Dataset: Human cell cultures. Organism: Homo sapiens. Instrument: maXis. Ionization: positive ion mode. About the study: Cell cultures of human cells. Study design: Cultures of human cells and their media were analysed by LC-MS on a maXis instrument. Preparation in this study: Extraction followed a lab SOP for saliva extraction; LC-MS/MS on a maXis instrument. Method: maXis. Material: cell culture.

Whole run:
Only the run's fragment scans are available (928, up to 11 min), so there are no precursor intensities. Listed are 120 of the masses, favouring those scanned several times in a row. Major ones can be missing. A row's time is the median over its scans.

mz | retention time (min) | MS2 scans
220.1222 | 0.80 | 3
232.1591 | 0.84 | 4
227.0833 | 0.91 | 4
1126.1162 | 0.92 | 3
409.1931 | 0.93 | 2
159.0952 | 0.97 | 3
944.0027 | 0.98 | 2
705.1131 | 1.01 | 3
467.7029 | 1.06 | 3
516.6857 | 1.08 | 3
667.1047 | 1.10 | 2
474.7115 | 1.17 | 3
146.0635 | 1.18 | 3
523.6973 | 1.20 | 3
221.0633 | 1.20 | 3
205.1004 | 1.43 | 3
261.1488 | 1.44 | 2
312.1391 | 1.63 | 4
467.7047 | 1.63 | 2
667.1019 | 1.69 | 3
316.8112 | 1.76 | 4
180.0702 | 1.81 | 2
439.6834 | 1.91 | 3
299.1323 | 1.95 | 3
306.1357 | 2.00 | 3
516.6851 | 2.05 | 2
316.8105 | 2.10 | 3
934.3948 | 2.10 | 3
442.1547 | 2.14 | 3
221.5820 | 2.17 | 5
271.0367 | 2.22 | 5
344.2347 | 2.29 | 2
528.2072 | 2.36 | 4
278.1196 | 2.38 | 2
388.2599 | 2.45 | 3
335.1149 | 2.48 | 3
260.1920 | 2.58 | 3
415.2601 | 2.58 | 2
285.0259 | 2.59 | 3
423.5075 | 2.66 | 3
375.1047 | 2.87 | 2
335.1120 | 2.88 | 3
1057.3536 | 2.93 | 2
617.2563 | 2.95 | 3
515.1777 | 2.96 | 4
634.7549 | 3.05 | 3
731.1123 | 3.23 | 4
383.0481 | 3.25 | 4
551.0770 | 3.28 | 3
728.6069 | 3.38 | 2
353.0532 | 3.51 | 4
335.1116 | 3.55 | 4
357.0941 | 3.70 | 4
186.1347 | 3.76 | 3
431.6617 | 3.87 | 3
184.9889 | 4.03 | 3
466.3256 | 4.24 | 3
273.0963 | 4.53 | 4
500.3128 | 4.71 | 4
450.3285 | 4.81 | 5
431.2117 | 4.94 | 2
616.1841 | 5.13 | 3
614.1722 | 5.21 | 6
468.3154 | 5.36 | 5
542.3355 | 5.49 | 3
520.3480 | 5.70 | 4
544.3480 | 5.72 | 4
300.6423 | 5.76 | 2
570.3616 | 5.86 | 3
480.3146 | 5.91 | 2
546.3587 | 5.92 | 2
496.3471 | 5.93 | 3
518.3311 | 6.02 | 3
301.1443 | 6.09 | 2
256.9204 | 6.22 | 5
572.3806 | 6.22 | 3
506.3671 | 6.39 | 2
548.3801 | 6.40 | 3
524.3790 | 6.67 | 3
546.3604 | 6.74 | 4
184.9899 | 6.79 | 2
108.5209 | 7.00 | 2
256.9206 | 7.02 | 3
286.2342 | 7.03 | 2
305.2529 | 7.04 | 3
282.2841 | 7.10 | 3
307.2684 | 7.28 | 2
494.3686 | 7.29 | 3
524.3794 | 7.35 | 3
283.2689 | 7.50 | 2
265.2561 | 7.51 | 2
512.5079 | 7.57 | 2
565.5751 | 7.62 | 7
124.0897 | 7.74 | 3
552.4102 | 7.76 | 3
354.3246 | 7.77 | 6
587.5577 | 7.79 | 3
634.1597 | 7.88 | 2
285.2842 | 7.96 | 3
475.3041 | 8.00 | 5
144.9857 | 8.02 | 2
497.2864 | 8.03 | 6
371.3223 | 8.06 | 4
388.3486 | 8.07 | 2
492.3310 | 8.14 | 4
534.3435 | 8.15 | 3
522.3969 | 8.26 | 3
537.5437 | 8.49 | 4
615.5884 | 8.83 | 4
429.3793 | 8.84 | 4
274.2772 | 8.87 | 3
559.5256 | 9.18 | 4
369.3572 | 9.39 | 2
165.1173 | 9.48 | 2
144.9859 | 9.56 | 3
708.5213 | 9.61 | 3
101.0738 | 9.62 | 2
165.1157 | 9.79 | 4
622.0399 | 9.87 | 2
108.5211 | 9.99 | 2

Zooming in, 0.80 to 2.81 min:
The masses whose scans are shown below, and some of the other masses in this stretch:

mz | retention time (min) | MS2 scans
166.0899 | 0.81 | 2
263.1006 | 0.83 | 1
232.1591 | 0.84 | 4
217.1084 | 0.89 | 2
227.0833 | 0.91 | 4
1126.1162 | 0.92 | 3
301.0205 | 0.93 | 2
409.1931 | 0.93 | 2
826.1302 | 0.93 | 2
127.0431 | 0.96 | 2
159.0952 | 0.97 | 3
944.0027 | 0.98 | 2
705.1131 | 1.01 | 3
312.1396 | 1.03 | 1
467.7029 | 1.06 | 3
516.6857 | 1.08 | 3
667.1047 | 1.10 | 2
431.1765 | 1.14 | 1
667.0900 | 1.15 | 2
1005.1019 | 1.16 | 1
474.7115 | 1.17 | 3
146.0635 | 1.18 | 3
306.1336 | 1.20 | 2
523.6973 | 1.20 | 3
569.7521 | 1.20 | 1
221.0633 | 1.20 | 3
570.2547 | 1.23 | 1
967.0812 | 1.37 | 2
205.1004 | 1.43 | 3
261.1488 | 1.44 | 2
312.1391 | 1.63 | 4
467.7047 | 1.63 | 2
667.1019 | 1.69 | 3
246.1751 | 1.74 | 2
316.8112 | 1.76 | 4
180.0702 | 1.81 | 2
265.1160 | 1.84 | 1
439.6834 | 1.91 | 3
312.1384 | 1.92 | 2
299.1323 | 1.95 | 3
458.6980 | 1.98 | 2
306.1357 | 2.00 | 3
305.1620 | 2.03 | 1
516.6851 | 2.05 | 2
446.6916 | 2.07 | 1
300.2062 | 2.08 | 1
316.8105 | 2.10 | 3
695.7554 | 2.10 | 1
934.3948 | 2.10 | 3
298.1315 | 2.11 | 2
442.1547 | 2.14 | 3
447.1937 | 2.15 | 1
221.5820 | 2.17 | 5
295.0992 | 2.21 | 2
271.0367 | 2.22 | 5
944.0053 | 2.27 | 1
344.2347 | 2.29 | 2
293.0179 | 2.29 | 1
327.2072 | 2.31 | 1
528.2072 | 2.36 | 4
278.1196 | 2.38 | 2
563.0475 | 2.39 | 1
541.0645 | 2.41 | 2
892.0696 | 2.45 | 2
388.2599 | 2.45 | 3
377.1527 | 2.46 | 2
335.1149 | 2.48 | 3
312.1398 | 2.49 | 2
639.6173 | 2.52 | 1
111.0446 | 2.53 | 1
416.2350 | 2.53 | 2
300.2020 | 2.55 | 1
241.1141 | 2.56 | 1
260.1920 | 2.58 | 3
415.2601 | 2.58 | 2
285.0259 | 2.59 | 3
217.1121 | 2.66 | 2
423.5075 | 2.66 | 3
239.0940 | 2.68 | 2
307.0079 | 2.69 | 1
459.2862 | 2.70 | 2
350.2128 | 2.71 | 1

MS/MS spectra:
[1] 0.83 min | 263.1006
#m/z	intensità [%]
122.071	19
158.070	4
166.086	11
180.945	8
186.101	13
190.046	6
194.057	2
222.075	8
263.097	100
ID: Ranked ion formulas (unconfirmed): C8H15N4O6+ 0.10. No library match.

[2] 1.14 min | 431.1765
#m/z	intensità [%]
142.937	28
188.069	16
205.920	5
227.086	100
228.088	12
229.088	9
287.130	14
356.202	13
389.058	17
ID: Ion formula probably C22H24N4NaO4+. A better scan would help confirm this. Confidence 0.55.

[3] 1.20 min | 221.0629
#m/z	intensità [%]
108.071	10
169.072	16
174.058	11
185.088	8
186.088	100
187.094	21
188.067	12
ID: Ion formula probably C10H10ClN4+. A better scan would help confirm this.

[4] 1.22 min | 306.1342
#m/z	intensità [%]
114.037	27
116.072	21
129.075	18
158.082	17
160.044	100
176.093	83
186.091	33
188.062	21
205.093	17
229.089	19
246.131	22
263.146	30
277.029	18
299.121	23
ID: Small ions: 116.072 C5H10NO2+. Formula: undetermined. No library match.

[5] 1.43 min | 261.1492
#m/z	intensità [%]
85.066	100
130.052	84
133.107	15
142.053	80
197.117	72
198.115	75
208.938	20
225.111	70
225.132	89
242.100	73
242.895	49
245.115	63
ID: Ion formula probably C11H21N2O5+. A better scan would help confirm this. Confidence 0.67.
Ranked candidates for C11H20N2O5 [M+H]+: gamma-Glutamylleucine, CC(C)CC(NC(=O)CCC(N)C(=O)O)C(=O)O (20%); gamma-Glu-Ile, CCC(C)C(NC(=O)CCC(N)C(=O)O)C(=O)O (3%); 2-[[(4S)-4-amino-4-carboxybutanoyl]amino]hexanoic acid, CCCCC(NC(=O)CCC(N)C(=O)O)C(=O)O (3%); other (74%)

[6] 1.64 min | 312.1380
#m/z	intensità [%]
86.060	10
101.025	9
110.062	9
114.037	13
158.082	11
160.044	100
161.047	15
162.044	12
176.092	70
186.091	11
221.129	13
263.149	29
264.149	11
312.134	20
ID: Small ions: 110.062 C6H8NO+, 86.060 C4H8NO+. Formula: undetermined. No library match.

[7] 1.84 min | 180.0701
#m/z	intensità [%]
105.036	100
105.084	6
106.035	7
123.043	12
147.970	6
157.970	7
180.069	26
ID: Ranked ion formulas (unconfirmed): C6H14NO3S+ 0.14. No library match.

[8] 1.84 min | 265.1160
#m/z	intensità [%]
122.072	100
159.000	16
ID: Ion formula probably C12H17N4OS+. A better scan would help confirm this. Confidence 0.74.

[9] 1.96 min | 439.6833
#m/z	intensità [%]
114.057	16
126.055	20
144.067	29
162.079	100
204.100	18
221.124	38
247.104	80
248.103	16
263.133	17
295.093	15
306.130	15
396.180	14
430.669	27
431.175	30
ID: Small ions: 114.057 C5H8NO2+. Formula: undetermined. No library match.

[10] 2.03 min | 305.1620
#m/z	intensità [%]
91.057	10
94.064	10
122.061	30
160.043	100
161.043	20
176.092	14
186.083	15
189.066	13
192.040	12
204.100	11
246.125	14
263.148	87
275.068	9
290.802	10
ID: Neutral losses: C2H2O to 263.148. Ion formula probably C12H26NaO7+. This ion alone may not settle the call. Much of the strong signal is not assigned to this ion.

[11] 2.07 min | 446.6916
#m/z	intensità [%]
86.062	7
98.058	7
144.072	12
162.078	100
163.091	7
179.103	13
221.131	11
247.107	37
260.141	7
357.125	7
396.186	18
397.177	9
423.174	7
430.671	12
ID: Small ions: 86.062 C4H8NO+. Formula: undetermined. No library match.

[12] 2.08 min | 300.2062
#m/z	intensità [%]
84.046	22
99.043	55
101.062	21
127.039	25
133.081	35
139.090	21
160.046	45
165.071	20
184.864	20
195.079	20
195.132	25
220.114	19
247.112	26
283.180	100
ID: Neutral losses: NH3 to 283.180. Ion formula probably C12H30NO7+. A better scan would help confirm this.

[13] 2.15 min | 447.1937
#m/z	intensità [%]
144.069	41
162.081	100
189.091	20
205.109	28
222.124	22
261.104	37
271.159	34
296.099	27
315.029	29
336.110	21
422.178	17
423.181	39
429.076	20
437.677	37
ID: Neutral losses: C6H8O6 to 271.159. Formula: undetermined. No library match.

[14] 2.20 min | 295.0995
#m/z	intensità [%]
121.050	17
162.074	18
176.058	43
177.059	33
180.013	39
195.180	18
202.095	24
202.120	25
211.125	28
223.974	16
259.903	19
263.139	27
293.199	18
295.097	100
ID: Ion formula probably C14H11N6O2+. A better scan would help confirm this.

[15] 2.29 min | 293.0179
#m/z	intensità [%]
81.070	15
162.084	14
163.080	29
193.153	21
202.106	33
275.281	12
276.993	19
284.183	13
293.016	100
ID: Ion formula probably C9H10N4NaO2S2+. This ion alone may not settle the call.

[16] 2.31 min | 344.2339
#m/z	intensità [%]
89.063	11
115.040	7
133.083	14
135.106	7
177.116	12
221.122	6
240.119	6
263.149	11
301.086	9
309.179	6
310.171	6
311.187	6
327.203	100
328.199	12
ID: [M+NH4]+ of C14H30O8, probably heptaethylene glycol, OCCOCCOCCOCCOCCOCCOCCO. A better scan would help confirm this. Confidence 0.80.
Ranked candidates for C14H30O8 [M+NH4]+: heptaethylene glycol, OCCOCCOCCOCCOCCOCCOCCO (80%); other (20%)

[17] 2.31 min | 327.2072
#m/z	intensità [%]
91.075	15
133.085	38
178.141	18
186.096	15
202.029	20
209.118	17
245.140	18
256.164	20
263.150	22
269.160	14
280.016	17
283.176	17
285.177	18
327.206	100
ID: Elutes with scan 16, and together they fit one molecule, C14H30O8, as [M+NH4]+ there and [M+H]+ here. So this ion is probably C14H31O8+.

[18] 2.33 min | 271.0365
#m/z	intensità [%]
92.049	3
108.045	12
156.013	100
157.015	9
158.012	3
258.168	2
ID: Fragment formulas: 156.013 C6H6NO2S+, 108.045 C6H6NO+. [M+H]+ of C9H10N4O2S2: sulfamethizole, Cc1nnc(NS(=O)(=O)c2ccc(N)cc2)s1. Confidence 0.94. Likely class: Benzene and substituted derivatives.
Ranked candidates for C9H10N4O2S2 [M+H]+: sulfamethizole, Cc1nnc(NS(=O)(=O)c2ccc(N)cc2)s1 (94%); other (6%)

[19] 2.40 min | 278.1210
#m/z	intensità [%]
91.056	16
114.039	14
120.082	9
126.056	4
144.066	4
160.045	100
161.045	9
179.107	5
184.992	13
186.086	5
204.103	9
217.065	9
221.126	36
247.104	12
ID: Ranked ion formulas (unconfirmed): C15H20NO2S+ 0.14. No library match.

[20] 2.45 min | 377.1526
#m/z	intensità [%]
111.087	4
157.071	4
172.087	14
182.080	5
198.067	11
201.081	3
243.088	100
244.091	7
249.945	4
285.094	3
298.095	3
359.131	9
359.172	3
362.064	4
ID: Tentatively Riboflavin, Cc1cc2nc3c(=O)[nH]c(=O)nc-3n(CC(O)C(O)C(O)CO)c2cc1C (C17H20N4O6, [M+H]+). A better scan would help confirm this. Confidence 0.52.
Ranked candidates for C17H20N4O6 [M+H]+: Riboflavin, Cc1cc2nc3c(=O)[nH]c(=O)nc-3n(CC(O)C(O)C(O)CO)c2cc1C (52%); Cc1ccc2c(nc3c(=O)[nH]c(=O)nc-3n2CC(O)C(O)C(O)CO)c1C (5%); other (43%)

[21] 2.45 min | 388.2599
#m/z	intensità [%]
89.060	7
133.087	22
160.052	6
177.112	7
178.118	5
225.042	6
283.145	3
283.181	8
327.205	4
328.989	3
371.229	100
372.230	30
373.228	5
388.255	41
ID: Neutral losses: NH3 to 371.229. Assigned product ions: 371.229 C16H35O9+, 133.087 C6H13O3+, 89.060 C4H9O2+. [M+NH4]+ of C16H34O9, probably Octaethylene glycol, OCCOCCOCCOCCOCCOCCOCCOCCO. Confidence 0.87.
Ranked candidates for C16H34O9 [M+NH4]+: Octaethylene glycol, OCCOCCOCCOCCOCCOCCOCCOCCO (87%); other (13%)

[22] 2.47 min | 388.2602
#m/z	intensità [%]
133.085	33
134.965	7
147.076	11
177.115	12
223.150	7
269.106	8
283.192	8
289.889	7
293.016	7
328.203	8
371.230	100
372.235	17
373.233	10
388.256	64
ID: Neutral losses: NH3 to 371.230. [M+NH4]+ of C16H34O9, probably Octaethylene glycol, OCCOCCOCCOCCOCCOCCOCCOCCO. Confidence 0.85. Likely class: Organooxygen compounds. A better scan would help confirm this.
Ranked candidates for C16H34O9 [M+NH4]+: Octaethylene glycol, OCCOCCOCCOCCOCCOCCOCCOCCO (85%); other (15%)

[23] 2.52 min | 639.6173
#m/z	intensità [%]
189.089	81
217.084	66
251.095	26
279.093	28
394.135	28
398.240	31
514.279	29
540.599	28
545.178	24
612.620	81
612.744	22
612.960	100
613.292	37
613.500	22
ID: Formula: undetermined. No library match.

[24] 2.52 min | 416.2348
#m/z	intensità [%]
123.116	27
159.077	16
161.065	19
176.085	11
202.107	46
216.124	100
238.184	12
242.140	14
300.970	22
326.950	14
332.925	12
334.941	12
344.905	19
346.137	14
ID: C20H34NO8+; most likely C20H33NO8 as [M+H]+. No structure assigned. A better scan would help confirm this. Confidence 0.72.
Ranked candidates for C20H33NO8 [M+H]+: COC(=O)CCC(=O)OCCN1C(C)(C)CC(OC(=O)CCC(=O)O)CC1(C)C (in silico) (13%); other (87%)

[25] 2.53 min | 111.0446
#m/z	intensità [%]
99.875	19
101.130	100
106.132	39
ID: Ion formula probably C6H7O2+.

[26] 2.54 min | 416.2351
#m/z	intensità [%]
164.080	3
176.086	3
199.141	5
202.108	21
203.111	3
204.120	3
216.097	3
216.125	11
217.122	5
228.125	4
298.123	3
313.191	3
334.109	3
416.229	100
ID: Ion formula probably C20H34NO8+. A better scan would help confirm this. Confidence 0.65.

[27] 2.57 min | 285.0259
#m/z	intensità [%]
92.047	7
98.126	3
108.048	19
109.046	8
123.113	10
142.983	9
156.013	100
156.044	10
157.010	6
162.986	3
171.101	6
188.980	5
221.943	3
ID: Tentatively Sulfaclozine, Nc1ccc(S(=O)(=O)Nc2cncc(Cl)n2)cc1 (C10H9ClN4O2S, [M+H]+). Confidence 0.53. Likely class: Benzene and substituted derivatives. A better scan would help confirm this.
Ranked candidates for C10H9ClN4O2S [M+H]+: Sulfaclozine, Nc1ccc(S(=O)(=O)Nc2cncc(Cl)n2)cc1 (53%); Sulfachloropyridazine, Nc1ccc(S(=O)(=O)Nc2ccc(Cl)nn2)cc1 (25%); other (22%)

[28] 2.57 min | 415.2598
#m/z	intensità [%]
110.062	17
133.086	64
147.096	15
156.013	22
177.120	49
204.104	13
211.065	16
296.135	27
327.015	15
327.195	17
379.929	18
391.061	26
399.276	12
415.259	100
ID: Ion formula C18H39O10+; adduct and structure open. A better scan would help confirm this. Much of the strong signal is not assigned to this ion.

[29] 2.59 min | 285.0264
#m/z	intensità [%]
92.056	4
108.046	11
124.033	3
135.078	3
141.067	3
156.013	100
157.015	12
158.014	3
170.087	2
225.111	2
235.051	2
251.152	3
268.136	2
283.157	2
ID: [M+H]+ of C10H9ClN4O2S, probably Sulfachloropyridazine, Nc1ccc(S(=O)(=O)Nc2ccc(Cl)nn2)cc1. Confidence 0.86. Likely class: Benzene and substituted derivatives.
Ranked candidates for C10H9ClN4O2S [M+H]+: Sulfachloropyridazine, Nc1ccc(S(=O)(=O)Nc2ccc(Cl)nn2)cc1 (86%); Sulfaclozine, Nc1ccc(S(=O)(=O)Nc2cncc(Cl)n2)cc1 (4%); other (10%)

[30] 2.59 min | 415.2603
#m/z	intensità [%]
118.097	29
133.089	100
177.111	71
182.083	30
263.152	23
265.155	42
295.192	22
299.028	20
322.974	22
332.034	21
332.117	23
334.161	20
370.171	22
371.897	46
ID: Ion formula probably C18H39O10+. A better scan would help confirm this.

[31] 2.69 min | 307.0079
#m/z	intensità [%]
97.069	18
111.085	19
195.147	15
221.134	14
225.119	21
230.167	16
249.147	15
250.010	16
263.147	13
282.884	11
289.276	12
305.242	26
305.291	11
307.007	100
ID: Ion formula C10H9ClN4NaO2S+; adduct and structure open. This ion alone may not settle the call. Much of the strong signal is not assigned to this ion.

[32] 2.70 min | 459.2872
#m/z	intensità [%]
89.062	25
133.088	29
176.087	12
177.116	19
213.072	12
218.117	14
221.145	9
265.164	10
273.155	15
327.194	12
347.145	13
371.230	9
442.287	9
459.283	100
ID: Assigned product ions: 371.230 C16H35O9+, 265.164 C12H25O6+, 133.088 C6H13O3+, 89.062 C4H9O2+. Tentatively decaethylene glycol, OCCOCCOCCOCCOCCOCCOCCOCCOCCOCCO (C20H42O11, [M+H]+).

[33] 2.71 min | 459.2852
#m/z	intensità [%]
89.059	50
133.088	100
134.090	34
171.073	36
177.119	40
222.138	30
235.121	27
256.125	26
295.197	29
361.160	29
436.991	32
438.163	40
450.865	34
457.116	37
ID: Fragment formulas: 235.121 C10H19O6+, 133.088 C6H13O3+, 89.059 C4H9O2+. Tentatively decaethylene glycol, OCCOCCOCCOCCOCCOCCOCCOCCOCCOCCO (C20H42O11, [M+H]+).

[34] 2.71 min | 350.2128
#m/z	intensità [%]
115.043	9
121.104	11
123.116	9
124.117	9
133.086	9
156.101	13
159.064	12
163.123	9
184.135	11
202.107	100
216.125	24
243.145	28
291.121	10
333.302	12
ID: Small ions: 121.104 C9H13+. Ranked ion formulas (unconfirmed): C16H33NO5P+ 0.20. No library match.

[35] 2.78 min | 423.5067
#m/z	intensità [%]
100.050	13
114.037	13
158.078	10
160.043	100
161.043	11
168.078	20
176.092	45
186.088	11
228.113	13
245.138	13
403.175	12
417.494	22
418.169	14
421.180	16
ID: Small ions: 100.050 C3H6N3O+. Formula: undetermined. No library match.

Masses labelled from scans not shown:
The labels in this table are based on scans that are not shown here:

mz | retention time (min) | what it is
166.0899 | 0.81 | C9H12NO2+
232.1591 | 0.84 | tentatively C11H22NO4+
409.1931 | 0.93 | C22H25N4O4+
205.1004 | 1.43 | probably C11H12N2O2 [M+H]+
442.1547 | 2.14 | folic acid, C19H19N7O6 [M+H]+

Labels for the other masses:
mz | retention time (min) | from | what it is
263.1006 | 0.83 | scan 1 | unassigned
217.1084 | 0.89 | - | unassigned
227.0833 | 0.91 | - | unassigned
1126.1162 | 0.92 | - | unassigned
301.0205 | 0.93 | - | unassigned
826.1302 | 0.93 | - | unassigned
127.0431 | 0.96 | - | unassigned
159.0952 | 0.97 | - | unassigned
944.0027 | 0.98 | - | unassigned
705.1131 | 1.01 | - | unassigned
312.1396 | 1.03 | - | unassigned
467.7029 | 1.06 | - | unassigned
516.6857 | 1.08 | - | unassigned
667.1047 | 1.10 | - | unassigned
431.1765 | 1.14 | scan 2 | tentatively C22H24N4NaO4+
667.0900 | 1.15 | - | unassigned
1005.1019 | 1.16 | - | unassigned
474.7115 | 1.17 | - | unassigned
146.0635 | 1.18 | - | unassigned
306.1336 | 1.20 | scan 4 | unassigned
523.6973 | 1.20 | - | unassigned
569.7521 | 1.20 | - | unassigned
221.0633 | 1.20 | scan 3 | tentatively C10H10ClN4+
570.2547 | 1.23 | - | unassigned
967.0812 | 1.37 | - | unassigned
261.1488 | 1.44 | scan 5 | tentatively C11H21N2O5+
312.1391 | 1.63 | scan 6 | unassigned
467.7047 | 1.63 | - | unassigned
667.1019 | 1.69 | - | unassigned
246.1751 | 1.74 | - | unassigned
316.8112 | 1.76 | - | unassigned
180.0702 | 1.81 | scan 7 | unassigned
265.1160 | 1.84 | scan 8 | tentatively C12H17N4OS+
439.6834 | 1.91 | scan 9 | unassigned
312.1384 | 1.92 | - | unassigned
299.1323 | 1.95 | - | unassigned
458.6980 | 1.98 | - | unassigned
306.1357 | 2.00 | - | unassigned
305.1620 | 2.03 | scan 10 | tentatively C12H26NaO7+ (the spectrum may be mixed)
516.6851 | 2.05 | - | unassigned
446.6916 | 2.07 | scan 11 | unassigned
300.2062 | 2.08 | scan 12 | tentatively C12H30NO7+
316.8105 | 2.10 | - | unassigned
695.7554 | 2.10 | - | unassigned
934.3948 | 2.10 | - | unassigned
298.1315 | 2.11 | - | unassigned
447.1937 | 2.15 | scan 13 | unassigned
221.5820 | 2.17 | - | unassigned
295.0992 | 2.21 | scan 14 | tentatively C14H11N6O2+
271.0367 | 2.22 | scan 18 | sulfamethizole, C9H10N4O2S2 [M+H]+, often an added standard
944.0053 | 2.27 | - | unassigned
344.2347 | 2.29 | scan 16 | likely heptaethylene glycol, C14H30O8 [M+NH4]+, usually a lab contaminant
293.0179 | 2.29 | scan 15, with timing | probably [M+Na]+ of the molecule that gives 271.0367 (sulfamethizole), often an added standard
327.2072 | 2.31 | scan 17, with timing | probably [M+H]+ of the molecule that gives 344.2347 (likely heptaethylene glycol), usually a lab contaminant
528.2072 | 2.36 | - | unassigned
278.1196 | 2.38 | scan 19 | unassigned
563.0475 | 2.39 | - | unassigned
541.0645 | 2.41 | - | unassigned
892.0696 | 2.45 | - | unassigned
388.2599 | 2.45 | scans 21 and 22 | likely Octaethylene glycol, C16H34O9 [M+NH4]+, usually a lab contaminant
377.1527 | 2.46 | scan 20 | tentatively Riboflavin, C17H20N4O6 [M+H]+
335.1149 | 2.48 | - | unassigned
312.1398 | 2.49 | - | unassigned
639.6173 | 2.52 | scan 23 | unassigned
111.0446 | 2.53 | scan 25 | tentatively C6H7O2+
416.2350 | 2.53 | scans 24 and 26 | probably C20H33NO8 [M+H]+
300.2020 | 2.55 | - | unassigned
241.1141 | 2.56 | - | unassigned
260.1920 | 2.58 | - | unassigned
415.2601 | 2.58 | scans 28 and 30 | probably C18H39O10+ (the spectrum may be mixed)
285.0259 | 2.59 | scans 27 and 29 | likely Sulfachloropyridazine, C10H9ClN4O2S [M+H]+, often an added standard
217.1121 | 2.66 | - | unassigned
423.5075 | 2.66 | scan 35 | unassigned
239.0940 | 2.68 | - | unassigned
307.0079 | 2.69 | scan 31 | probably C10H9ClN4NaO2S+ (the spectrum may be mixed)
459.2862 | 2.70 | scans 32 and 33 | tentatively decaethylene glycol, C20H42O11 [M+H]+, usually a lab contaminant
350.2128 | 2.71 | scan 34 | unassigned

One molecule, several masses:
- At 2.22 min, 2 masses probably come from one molecule, sulfamethizole (C9H10N4O2S2), often an added standard: 271.0367 [M+H]+ and 293.0179 [M+Na]+.
- At 2.29 min, 2 masses probably come from one molecule, likely heptaethylene glycol (C14H30O8), usually a lab contaminant: 344.2347 [M+NH4]+ and 327.2072 [M+H]+.